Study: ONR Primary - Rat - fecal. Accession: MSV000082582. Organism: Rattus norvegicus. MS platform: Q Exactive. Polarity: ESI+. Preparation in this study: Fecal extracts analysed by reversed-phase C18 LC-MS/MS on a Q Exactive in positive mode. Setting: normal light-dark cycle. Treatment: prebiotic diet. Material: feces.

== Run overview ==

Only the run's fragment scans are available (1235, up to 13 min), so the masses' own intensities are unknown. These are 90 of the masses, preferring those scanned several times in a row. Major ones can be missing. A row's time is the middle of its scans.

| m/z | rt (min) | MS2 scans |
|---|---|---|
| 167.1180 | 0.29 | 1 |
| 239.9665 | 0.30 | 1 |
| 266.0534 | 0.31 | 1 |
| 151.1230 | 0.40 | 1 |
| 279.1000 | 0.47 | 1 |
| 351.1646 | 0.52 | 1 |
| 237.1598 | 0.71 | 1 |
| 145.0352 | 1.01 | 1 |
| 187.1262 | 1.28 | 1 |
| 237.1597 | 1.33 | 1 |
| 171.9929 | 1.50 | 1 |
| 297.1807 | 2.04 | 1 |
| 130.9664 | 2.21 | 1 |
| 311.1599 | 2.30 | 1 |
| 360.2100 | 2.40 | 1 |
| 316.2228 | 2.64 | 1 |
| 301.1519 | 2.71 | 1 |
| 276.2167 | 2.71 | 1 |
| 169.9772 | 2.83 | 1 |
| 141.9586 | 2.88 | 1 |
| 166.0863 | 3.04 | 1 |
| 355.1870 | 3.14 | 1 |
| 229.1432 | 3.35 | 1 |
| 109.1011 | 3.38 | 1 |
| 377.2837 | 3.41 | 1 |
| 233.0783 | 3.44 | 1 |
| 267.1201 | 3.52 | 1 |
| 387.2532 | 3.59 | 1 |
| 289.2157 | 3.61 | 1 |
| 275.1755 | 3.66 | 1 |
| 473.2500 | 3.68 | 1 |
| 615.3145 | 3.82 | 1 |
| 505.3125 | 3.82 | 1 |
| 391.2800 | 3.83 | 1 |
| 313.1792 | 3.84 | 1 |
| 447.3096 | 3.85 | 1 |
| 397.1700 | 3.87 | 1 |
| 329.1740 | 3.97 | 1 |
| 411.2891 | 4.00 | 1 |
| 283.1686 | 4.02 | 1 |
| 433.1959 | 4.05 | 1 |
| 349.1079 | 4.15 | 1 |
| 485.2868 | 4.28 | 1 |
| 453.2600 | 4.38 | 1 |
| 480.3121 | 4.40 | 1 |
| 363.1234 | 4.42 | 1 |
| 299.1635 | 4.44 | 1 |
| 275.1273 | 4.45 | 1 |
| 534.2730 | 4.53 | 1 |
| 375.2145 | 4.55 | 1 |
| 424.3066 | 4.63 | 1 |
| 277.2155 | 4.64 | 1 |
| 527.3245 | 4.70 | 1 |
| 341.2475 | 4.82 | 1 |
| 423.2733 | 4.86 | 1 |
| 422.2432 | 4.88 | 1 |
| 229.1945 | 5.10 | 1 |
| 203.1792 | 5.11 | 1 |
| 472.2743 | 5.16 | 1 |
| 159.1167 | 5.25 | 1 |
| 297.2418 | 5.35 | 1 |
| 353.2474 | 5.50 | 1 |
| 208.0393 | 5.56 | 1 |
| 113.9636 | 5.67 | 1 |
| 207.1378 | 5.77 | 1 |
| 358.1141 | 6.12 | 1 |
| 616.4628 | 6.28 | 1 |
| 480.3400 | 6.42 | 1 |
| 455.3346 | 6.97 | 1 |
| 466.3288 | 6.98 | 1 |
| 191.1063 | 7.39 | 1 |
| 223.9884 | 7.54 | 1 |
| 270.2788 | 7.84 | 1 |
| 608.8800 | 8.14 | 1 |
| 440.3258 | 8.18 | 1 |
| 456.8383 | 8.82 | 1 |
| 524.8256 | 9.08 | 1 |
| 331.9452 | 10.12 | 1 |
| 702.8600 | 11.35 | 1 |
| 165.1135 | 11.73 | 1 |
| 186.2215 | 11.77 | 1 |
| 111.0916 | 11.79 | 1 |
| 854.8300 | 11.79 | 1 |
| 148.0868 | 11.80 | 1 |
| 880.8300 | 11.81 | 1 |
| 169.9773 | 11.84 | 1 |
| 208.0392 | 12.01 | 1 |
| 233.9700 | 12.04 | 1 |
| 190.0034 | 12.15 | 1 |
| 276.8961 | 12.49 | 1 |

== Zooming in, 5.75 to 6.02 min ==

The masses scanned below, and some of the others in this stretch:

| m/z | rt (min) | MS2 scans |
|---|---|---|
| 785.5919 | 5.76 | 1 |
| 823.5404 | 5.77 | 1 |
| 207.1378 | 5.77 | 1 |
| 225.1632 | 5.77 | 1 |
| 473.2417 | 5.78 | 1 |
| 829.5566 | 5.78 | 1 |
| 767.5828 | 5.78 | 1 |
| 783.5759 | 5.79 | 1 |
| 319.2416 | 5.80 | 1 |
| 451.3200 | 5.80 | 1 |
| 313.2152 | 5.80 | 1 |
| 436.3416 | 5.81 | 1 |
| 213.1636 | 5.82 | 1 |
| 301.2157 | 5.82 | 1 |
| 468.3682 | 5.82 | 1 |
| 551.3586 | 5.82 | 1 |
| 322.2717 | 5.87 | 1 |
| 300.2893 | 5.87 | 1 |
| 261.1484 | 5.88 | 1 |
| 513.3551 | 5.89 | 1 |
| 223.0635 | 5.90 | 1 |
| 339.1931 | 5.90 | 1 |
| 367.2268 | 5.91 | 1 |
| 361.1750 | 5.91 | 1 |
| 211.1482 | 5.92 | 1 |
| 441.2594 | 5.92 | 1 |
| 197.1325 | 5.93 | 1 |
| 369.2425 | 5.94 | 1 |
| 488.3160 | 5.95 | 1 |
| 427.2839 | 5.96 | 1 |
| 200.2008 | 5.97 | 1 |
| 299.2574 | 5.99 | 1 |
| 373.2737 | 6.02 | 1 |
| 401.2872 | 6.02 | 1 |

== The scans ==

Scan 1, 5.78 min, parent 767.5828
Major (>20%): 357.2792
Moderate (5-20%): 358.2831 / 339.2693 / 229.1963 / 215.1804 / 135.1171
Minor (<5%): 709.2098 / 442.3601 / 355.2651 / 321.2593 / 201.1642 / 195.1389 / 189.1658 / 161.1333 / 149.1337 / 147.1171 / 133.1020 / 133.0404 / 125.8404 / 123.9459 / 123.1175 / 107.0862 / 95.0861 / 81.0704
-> Tentatively CC(CCC(=O)OC1CCC2(C)C(CCC3C2CC(O)C2(C)C(C(C)CCC(=O)O)CCC32)C1)C1CCC2C3CCC4CC(O)CCC4(C)C3CC(O)C12C or a related isomer (C48H78O7, [M+H]+). Likely class: Steroids and steroid derivatives.
Peaks: 135.1171 = C10H15+; 147.1171 = C11H15+; 161.1333 = C12H17+; 195.1389 = C12H19O2+; 215.1804 = C16H23+; 339.2693 = C24H35O+; 357.2792 = C24H37O2+

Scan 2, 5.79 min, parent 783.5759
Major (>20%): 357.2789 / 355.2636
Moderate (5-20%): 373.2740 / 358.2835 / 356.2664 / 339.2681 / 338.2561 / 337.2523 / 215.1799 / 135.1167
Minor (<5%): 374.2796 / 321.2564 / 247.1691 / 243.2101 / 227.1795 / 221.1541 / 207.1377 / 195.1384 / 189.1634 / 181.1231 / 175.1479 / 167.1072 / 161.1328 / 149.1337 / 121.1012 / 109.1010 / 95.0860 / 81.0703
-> Tentatively CC(CCC(=O)O)C1CCC2C3C(O)CC4CC(OC(=O)CCC(C)C5CCC6C7C(O)CC8CC(O)CCC8(C)C7CC(O)C56C)CCC4(C)C3CCC12C or a related isomer (C48H78O8, [M+H]+).
Peaks: 135.1167 = C10H15+; 195.1384 = C12H19O2+; 215.1799 = C16H23+; 247.1691 = C16H23O2+; 337.2523 = C24H33O+; 339.2681 = C24H35O+; 355.2636 = C24H35O2+; 357.2789 = C24H37O2+; 373.2740 = C24H37O3+
Candidates for C48H78O8 [M+H]+, with the chance of each: CC(CCC(=O)O)C1CCC2C3C(O)CC4CC(OC(=O)CCC(C)C5CCC6C7C(O)CC8CC(O)CCC8(C)C7CC(O)C56C)CCC4(C)C3CCC12C 38%; CC(CCC(=O)OC1CCC2(C)C(C1)CC(O)C1C2CC(O)C2(C)C(C(C)CCC(=O)O)CCC12)C1CCC2C3CCC4CC(O)CCC4(C)C3CC(O)C12C 10%; CC(CCC(=O)OC1CCC2(C)C(C1)CC(O)C1C2CC(O)C2(C)C(C(C)CCC(=O)O)CCC12)C1CCC2C3C(O)CC4CC(O)CCC4(C)C3CCC12C 7%; something else 45%

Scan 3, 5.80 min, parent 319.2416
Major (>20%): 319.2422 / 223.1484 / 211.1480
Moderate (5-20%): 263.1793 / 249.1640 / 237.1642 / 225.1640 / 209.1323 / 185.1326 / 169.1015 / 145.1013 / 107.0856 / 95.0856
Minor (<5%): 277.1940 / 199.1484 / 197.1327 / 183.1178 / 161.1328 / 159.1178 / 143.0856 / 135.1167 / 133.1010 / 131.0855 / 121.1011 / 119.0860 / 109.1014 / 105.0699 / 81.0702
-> Ion formula probably C24H31+.
Peaks: 81.0702 = C6H9+; 95.0856 = C7H11+; 105.0699 = C8H9+; 107.0856 = C8H11+; 109.1014 = C8H13+; 119.0860 = C9H11+; 121.1011 = C9H13+; 131.0855 = C10H11+; 133.1010 = C10H13+; 135.1167 = C10H15+; 143.0856 = C11H11+; 145.1013 = C11H13+; 159.1178 = C12H15+; 161.1328 = C12H17+; 169.1015 = C13H13+; 183.1178 = C14H15+; 185.1326 = C14H17+; 197.1327 = C15H17+; 199.1484 = C15H19+; 209.1323 = C16H17+; 211.1480 = C16H19+; 223.1484 = C17H19+ (loss of C7H12); 225.1640 = C17H21+ (loss of C7H10); 237.1642 = C18H21+ (loss of C6H10); 249.1640 = C19H21+ (loss of C5H10); 263.1793 = C20H23+ (loss of C4H8); 319.2422 = precursor

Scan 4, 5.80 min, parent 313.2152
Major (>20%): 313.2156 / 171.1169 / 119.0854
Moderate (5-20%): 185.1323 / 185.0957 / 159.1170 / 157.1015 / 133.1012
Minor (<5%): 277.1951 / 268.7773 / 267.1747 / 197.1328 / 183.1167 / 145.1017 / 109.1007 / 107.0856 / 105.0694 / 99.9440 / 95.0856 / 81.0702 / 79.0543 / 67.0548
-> Ion formula probably C21H29O2+.
Peaks: 67.0548 = C5H7+; 79.0543 = C6H7+; 81.0702 = C6H9+; 95.0856 = C7H11+; 105.0694 = C8H9+; 107.0856 = C8H11+; 109.1007 = C8H13+; 119.0854 = C9H11+; 133.1012 = C10H13+; 145.1017 = C11H13+; 157.1015 = C12H13+; 159.1170 = C12H15+; 171.1169 = C13H15+; 183.1167 = C14H15+; 185.0957 = C13H13O+; 185.1323 = C14H17+; 197.1328 = C15H17+; 267.1747 = C19H23O+ (loss of C2H6O); 277.1951 = C21H25+ (loss of 2 H2O); 313.2156 = precursor

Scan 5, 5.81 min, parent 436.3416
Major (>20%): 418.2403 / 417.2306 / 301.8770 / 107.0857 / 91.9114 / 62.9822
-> Ion formula probably C26H46NO4+.

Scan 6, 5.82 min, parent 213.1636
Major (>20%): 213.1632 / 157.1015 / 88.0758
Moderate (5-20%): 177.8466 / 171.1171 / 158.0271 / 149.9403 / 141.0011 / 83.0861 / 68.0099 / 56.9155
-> Ion formula probably C16H21+.

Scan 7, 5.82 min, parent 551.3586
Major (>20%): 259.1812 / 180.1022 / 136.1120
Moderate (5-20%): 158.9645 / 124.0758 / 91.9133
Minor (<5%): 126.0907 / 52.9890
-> Fragments with one fitting formula: 136.1120 C9H14N+, 124.0758 C7H10NO+. Tentative formulas, best first: C32H47N4O4+ 0.12.

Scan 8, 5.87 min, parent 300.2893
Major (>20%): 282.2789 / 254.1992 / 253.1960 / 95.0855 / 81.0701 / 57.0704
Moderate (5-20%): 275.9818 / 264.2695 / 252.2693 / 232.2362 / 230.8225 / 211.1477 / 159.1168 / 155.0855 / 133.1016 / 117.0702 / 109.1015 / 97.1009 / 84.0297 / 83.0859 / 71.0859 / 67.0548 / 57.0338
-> Likely formula C18H37NO2 ([M+H]+, ion C18H38NO2+).
Peaks: 57.0338 = C3H5O+; 57.0704 = C4H9+; 67.0548 = C5H7+; 71.0859 = C5H11+; 81.0701 = C6H9+; 83.0859 = C6H11+; 95.0855 = C7H11+; 97.1009 = C7H13+; 109.1015 = C8H13+; 133.1016 = C10H13+; 252.2693 = C17H34N+ (loss of CH4O2); 264.2695 = C18H34N+ (loss of 2 H2O); 282.2789 = C18H36NO+ (loss of H2O)

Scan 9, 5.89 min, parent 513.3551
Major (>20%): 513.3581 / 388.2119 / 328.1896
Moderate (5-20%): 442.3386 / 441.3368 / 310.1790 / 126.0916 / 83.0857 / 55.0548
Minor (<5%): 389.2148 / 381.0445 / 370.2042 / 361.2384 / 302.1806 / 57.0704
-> Ion formula probably C30H50NaO5+. This scan alone may not settle the call. Some main peaks are unassigned, so the spectrum may be mixed.

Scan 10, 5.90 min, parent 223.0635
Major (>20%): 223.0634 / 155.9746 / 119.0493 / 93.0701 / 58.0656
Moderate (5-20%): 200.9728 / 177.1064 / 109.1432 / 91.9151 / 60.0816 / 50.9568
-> Likely inorganic or metal-containing ion. This scan alone may not settle the call.

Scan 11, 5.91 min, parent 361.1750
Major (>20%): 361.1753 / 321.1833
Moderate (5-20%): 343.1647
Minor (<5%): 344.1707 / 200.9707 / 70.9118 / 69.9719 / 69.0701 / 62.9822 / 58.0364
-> Precursor loses H2O to 343.1647. Fragments with one fitting formula: 69.0701 C5H9+. Tentative formulas, best first: C15H31NaO6P+ 0.10.

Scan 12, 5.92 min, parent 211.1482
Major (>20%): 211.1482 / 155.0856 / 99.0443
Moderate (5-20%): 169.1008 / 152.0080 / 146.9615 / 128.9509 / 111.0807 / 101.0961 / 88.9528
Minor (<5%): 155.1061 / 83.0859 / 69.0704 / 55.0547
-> Composition C16H19+; not identified further. This scan alone may not settle the call.
Peaks: 69.0704 = C5H9+; 83.0859 = C6H11+; 155.0856 = C12H11+ (loss of C4H8); 169.1008 = C13H13+ (loss of C3H6); 211.1482 = precursor

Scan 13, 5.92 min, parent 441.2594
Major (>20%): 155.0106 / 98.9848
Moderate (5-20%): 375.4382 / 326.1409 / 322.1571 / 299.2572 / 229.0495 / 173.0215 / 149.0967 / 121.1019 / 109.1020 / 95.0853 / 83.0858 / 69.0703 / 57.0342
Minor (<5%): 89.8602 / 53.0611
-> Tentatively the lipid LPG O-14:1 (C20H41O8P, [M+H]+).
Peaks: 57.0342 = C3H5O+; 69.0703 = C5H9+; 83.0858 = C6H11+; 95.0853 = C7H11+; 98.9848 = H4O4P+; 109.1020 = C8H13+; 121.1019 = C9H13+; 149.0967 = C10H13O+; 155.0106 = C3H8O5P+; 173.0215 = C3H10O6P+; 299.2572 = C18H35O3+

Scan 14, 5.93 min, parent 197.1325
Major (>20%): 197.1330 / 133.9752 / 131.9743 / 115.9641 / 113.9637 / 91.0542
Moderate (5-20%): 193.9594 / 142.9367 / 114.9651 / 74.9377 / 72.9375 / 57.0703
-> Ion formula probably C15H17+. This scan alone may not settle the call. Some main peaks are unassigned, so the spectrum may be mixed.

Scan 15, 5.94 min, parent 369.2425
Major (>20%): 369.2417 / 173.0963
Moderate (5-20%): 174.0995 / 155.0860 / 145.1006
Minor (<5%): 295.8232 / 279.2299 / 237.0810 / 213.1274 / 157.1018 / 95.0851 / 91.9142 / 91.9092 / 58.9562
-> Ion formula probably C24H33O3+.
Peaks: 145.1006 = C11H13+; 155.0860 = C12H11+; 173.0963 = C12H13O+; 369.2417 = precursor

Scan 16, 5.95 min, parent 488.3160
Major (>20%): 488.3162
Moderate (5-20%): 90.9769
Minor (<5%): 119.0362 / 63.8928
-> Ion formula probably C27H47NNaO3S+. Another ion of the same compound would help confirm this.

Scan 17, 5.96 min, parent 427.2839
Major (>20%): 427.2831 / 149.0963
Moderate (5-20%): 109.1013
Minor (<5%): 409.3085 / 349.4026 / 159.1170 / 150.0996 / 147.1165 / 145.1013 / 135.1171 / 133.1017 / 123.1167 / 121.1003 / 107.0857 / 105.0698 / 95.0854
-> Ion formula probably C27H39O4+.
Peaks: 109.1013 = C8H13+; 149.0963 = C10H13O+; 427.2831 = precursor

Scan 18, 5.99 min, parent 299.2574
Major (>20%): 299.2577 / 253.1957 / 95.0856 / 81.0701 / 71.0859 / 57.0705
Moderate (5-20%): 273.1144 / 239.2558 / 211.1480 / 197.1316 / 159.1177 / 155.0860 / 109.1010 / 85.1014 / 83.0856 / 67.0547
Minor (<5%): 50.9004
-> Composition C18H35O3+; not identified further. Likely class: Glycerolipids.
Peaks: 57.0705 = C4H9+; 67.0547 = C5H7+; 71.0859 = C5H11+; 81.0701 = C6H9+; 83.0856 = C6H11+; 85.1014 = C6H13+; 95.0856 = C7H11+; 109.1010 = C8H13+; 159.1177 = C12H15+; 299.2577 = precursor

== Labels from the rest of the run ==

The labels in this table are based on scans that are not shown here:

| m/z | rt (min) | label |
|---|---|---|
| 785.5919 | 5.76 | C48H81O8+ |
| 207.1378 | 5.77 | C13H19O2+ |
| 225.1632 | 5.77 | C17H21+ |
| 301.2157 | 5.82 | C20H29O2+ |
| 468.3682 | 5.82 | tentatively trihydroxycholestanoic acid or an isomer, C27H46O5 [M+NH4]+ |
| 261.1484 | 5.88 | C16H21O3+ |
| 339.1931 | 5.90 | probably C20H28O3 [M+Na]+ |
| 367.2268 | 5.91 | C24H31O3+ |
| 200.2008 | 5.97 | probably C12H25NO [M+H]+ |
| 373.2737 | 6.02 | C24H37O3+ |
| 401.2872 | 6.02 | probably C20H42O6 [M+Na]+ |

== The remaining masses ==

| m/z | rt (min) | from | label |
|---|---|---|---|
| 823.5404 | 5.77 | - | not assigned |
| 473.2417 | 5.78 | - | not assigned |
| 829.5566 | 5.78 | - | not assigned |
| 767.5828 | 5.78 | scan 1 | tentatively CC(CCC(=O)OC1CCC2(C)C(CCC3C2CC(O)C2(C)C(C(C)CCC(=O)O)CCC32)C1)C1CCC2C3CCC4CC(O)CCC4(C)C3CC(O)C12C or an isomer, C48H78O7 [M+H]+ |
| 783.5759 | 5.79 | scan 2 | tentatively CC(CCC(=O)O)C1CCC2C3C(O)CC4CC(OC(=O)CCC(C)C5CCC6C7C(O)CC8CC(O)CCC8(C)C7CC(O)C56C)CCC4(C)C3CCC12C or an isomer, C48H78O8 [M+H]+ |
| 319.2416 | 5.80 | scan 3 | tentatively C24H31+ |
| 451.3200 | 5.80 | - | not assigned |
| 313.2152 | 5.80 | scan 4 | tentatively C21H29O2+ |
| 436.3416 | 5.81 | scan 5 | tentatively C26H46NO4+ |
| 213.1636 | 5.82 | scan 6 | tentatively C16H21+ |
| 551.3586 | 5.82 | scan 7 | not assigned |
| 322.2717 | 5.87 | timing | probably [M+Na]+ of the molecule that gives 300.2893 (C18H37NO2) |
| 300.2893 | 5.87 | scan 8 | probably C18H37NO2 [M+H]+ |
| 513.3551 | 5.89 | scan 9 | tentatively C30H50NaO5+ (the spectrum may be mixed) |
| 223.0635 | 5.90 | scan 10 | probably an inorganic or metal-containing ion |
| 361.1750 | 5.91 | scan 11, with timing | probably [M+2Na-H]+ of the molecule that gives 339.1931 (C20H28O3) |
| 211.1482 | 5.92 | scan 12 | probably C16H19+ |
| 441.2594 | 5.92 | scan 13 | tentatively LPG O-14:1, C20H41O8P [M+H]+ |
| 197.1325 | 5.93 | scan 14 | tentatively C15H17+ (the spectrum may be mixed) |
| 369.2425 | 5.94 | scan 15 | tentatively C24H33O3+ |
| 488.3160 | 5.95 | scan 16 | tentatively C27H47NNaO3S+ |
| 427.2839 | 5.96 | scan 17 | tentatively C27H39O4+ |
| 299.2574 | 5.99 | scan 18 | C18H35O3+ |

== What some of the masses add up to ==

- At 5.87 min, 2 masses probably come from one molecule, C18H37NO2: 300.2893 [M+H]+ and 322.2717 [M+Na]+.
- At 5.90 min, 2 masses probably come from one molecule, C20H28O3: 339.1931 [M+Na]+ and 361.1750 [M+2Na-H]+.